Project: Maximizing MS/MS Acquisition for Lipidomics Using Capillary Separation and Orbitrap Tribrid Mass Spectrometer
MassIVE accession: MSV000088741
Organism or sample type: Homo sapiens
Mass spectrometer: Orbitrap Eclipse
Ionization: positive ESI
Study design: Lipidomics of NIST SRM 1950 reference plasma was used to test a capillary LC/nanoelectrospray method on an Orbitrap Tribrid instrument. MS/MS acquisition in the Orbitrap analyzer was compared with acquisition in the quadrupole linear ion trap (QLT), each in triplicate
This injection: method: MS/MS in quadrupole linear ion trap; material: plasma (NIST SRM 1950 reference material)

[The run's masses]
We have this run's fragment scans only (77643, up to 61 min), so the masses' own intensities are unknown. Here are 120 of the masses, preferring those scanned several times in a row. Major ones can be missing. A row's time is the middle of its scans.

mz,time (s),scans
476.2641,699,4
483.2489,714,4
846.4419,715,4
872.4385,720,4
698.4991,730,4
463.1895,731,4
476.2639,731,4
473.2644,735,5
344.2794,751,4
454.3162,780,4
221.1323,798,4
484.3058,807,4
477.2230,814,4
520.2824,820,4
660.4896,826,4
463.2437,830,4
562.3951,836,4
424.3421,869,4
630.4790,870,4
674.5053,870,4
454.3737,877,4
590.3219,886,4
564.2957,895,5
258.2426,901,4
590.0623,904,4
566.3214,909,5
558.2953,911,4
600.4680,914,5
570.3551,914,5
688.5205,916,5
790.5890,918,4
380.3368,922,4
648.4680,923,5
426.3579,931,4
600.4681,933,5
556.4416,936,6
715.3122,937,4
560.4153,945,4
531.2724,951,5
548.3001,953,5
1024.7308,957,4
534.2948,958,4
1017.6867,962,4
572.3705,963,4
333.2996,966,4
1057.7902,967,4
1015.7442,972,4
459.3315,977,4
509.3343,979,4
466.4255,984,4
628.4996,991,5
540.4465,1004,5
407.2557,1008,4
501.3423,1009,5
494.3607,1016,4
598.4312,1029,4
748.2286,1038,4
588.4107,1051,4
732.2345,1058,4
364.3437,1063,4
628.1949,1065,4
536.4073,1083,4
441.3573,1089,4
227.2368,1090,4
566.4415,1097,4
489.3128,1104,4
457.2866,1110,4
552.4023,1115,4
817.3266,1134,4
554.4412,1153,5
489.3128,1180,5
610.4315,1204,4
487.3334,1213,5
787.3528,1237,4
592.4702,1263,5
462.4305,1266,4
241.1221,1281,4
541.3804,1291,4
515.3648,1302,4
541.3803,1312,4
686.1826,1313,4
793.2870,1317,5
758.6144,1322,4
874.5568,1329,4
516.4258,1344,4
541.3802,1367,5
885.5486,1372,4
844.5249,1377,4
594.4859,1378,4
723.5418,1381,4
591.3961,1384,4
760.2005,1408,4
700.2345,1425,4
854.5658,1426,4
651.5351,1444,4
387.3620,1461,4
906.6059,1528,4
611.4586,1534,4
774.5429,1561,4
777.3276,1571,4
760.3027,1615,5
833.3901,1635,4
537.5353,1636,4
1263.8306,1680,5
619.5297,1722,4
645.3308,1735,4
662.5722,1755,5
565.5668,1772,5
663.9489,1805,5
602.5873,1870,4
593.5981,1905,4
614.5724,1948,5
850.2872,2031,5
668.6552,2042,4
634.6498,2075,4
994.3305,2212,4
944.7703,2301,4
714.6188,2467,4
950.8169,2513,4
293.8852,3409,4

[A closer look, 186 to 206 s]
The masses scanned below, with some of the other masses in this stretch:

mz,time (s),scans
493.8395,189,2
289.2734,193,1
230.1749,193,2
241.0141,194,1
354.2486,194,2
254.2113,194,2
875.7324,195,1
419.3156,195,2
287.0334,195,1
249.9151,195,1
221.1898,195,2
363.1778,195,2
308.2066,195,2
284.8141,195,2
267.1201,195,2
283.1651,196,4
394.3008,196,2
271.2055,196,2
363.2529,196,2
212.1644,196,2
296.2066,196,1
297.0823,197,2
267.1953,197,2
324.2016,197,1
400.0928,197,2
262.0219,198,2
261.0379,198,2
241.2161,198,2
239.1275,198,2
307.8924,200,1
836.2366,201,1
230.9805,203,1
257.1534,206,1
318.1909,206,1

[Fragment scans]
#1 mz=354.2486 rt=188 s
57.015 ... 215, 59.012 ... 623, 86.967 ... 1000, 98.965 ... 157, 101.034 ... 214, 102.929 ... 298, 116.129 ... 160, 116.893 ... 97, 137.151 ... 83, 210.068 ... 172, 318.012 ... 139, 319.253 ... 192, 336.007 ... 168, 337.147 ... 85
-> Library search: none. No confident formula.

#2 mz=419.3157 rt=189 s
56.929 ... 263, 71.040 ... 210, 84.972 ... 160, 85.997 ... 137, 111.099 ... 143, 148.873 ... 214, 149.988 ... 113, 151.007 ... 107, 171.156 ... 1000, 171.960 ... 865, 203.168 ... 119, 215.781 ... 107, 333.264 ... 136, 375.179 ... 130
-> Best ion formula, uncertain: C26H43O4+. Some main peaks are unassigned, so the spectrum may be mixed.

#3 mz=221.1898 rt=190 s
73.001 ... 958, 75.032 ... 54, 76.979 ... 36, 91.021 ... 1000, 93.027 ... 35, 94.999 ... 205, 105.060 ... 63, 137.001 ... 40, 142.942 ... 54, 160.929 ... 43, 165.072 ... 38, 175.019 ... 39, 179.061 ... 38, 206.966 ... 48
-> Likely siloxane background ion. This scan alone may not settle the call.

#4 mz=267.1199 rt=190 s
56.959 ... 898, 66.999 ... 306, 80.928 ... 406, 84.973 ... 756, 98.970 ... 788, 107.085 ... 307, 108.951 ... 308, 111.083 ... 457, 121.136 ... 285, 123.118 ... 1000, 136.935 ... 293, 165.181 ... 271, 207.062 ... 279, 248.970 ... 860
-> Best ion formula, uncertain: C12H20NaO5+. Another ion of the same compound would help confirm this. Some main peaks are unassigned, so the spectrum may be mixed.

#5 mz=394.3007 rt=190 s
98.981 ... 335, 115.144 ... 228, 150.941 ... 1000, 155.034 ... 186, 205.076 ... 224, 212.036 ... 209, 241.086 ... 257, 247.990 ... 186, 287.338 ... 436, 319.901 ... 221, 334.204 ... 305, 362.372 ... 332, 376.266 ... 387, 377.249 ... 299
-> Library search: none. No confident formula.

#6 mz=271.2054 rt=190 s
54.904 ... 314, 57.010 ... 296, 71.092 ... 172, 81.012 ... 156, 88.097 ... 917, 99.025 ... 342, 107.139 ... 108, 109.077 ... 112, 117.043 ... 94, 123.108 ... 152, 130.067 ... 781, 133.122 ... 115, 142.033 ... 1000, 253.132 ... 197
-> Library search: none. No confident formula.

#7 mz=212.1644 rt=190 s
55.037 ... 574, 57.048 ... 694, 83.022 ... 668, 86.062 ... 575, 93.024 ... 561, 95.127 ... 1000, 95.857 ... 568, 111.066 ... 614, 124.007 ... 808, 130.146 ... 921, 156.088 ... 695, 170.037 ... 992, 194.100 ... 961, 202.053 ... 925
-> Best ion formula, uncertain: C12H22NO2+.

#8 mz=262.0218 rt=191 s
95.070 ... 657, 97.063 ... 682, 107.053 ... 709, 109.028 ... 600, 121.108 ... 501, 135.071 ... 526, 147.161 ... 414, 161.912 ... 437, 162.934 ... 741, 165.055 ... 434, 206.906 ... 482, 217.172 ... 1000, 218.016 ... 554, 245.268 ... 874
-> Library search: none. No confident formula.

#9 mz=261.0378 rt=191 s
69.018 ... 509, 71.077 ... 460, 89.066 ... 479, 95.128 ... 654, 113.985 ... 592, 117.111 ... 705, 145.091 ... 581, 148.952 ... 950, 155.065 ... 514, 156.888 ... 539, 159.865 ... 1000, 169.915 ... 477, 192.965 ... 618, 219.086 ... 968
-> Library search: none. No confident formula.

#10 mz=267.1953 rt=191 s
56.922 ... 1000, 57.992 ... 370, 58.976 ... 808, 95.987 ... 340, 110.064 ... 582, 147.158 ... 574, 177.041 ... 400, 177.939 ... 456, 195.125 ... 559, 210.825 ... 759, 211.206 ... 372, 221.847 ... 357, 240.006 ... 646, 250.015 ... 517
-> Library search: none. No confident formula.

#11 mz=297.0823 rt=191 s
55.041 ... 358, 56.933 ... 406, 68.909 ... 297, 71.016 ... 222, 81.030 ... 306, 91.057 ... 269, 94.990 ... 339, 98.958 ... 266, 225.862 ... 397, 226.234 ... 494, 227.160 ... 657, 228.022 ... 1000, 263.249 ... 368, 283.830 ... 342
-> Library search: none. No confident formula.

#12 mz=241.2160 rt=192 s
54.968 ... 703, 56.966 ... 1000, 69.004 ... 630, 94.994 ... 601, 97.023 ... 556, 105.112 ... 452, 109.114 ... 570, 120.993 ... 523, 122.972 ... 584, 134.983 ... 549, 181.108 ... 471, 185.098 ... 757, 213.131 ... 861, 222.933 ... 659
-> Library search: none. No confident formula.

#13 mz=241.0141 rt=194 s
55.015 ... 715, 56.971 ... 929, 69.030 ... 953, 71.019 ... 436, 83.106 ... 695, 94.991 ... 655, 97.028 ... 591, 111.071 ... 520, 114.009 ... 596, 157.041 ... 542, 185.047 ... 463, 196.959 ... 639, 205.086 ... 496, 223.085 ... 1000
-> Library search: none. No confident formula.

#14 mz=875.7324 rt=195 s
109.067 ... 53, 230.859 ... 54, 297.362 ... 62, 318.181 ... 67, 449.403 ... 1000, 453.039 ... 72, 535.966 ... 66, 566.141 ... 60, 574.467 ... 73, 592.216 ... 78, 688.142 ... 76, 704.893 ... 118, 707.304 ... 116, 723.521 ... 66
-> Best ion formula, uncertain: C52H100NaO8+. Another ion of the same compound would help confirm this.

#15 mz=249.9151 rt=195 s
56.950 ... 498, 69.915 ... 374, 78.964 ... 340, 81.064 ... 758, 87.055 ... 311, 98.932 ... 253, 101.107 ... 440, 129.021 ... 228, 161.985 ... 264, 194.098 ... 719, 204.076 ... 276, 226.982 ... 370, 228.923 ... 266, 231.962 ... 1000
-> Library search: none. No confident formula.

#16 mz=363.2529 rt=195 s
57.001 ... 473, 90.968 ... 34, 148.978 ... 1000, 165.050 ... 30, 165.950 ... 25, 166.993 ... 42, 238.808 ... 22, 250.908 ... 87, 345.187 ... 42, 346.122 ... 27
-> Best ion formula, uncertain: C22H35O4+. Some main peaks are unassigned, so the spectrum may be mixed.

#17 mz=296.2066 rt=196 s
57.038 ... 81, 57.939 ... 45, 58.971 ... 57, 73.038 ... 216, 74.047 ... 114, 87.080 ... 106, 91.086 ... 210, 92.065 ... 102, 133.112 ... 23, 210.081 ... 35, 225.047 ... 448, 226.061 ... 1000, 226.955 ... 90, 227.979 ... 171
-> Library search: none. No confident formula.

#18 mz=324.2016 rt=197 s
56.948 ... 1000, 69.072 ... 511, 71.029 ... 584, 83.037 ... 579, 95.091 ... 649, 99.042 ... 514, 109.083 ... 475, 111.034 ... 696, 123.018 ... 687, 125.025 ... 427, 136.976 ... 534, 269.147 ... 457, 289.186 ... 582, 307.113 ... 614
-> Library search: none. No confident formula.

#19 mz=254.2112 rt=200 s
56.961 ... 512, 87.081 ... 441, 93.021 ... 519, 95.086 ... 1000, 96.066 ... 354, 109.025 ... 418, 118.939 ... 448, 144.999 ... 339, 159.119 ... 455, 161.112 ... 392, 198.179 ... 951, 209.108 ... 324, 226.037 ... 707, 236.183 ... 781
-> Best ion formula, uncertain: C15H28NO2+. Some main peaks are unassigned, so the spectrum may be mixed.

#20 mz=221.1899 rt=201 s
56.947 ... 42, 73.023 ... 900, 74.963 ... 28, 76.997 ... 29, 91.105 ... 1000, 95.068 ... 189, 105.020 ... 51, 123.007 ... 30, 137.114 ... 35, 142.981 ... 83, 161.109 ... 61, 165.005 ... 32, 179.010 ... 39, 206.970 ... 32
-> Likely siloxane background ion. This scan alone may not settle the call.

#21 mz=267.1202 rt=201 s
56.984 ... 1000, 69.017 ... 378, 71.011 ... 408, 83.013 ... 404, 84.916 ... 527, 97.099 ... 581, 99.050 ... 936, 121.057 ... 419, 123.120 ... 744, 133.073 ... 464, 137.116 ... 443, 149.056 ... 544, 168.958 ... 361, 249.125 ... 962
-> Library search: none. No confident formula.

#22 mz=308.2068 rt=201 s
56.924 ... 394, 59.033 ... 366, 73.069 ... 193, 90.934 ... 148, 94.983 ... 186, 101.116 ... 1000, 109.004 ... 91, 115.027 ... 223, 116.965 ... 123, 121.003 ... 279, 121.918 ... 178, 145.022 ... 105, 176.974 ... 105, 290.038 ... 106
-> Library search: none. No confident formula.

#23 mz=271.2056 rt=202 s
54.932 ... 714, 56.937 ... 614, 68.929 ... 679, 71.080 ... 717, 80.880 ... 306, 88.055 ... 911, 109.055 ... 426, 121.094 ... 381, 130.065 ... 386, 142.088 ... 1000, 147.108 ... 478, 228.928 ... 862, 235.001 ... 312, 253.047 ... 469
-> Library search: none. No confident formula.

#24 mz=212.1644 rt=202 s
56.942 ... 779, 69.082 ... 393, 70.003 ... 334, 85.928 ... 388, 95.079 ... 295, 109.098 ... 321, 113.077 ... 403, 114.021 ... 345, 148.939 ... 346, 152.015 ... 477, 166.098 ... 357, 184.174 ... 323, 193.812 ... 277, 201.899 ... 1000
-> Best ion formula, uncertain: C12H22NO2+.

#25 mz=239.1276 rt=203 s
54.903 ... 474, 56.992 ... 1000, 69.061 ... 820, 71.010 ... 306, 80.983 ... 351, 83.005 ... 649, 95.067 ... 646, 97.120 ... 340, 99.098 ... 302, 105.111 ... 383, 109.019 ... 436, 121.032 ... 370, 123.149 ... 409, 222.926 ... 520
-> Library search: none. No confident formula.

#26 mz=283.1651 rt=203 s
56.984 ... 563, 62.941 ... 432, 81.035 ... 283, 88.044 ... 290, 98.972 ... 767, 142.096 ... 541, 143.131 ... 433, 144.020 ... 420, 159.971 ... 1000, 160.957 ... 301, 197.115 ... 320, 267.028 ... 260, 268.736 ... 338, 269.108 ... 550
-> Best ion formula, uncertain: C14H23N2O4+. This scan alone may not settle the call. Some main peaks are unassigned, so the spectrum may be mixed.

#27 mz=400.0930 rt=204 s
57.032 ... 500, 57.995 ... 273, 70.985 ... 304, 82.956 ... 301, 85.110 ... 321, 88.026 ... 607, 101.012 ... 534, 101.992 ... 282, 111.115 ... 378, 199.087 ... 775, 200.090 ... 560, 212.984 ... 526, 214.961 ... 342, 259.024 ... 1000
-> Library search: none. Tentative formulas, best first: C17H17F3N3O3S+ 0.15.

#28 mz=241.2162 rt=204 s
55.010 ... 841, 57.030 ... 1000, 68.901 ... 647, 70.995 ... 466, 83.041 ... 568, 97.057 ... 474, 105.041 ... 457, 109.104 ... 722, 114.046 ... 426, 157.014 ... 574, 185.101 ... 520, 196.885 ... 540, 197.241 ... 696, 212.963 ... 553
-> Best ion formula, uncertain: C15H29O2+. Some main peaks are unassigned, so the spectrum may be mixed.

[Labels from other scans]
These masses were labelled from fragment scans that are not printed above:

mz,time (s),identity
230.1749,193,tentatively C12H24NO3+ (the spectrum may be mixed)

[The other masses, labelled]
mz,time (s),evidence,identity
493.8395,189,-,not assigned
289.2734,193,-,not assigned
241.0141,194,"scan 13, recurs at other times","not assigned (perhaps background, or a peak's tail)"
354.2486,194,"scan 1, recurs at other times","not assigned (perhaps background, or a peak's tail)"
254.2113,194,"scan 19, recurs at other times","tentatively C15H28NO2+ (the spectrum may be mixed) (perhaps background, or a peak's tail)"
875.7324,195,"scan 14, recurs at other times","tentatively C52H100NaO8+ (perhaps background, or a peak's tail)"
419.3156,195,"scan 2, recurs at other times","tentatively C26H43O4+ (the spectrum may be mixed) (perhaps background, or a peak's tail)"
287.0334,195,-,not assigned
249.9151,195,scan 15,not assigned
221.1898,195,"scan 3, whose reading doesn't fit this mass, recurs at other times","not assigned (perhaps background, or a peak's tail)"
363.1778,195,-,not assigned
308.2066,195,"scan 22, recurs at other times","not assigned (perhaps background, or a peak's tail)"
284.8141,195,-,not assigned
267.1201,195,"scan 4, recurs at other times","tentatively C12H20NaO5+ (the spectrum may be mixed) (perhaps background, or a peak's tail)"
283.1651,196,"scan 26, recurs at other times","tentatively C14H23N2O4+ (the spectrum may be mixed) (perhaps background, or a peak's tail)"
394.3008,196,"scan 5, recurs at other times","not assigned (perhaps background, or a peak's tail)"
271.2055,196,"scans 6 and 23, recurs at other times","not assigned (perhaps background, or a peak's tail)"
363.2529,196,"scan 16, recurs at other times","tentatively C22H35O4+ (the spectrum may be mixed) (perhaps background, or a peak's tail)"
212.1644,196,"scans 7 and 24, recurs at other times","tentatively C12H22NO2+ (perhaps background, or a peak's tail)"
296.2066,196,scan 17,not assigned
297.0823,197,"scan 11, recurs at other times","not assigned (perhaps background, or a peak's tail)"
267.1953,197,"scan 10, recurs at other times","not assigned (perhaps background, or a peak's tail)"
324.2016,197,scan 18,not assigned
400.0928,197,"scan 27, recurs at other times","not assigned (perhaps background, or a peak's tail)"
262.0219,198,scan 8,not assigned
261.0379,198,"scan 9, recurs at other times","not assigned (perhaps background, or a peak's tail)"
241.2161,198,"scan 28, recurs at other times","tentatively C15H29O2+ (the spectrum may be mixed) (perhaps background, or a peak's tail)"
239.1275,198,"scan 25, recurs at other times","not assigned (perhaps background, or a peak's tail)"
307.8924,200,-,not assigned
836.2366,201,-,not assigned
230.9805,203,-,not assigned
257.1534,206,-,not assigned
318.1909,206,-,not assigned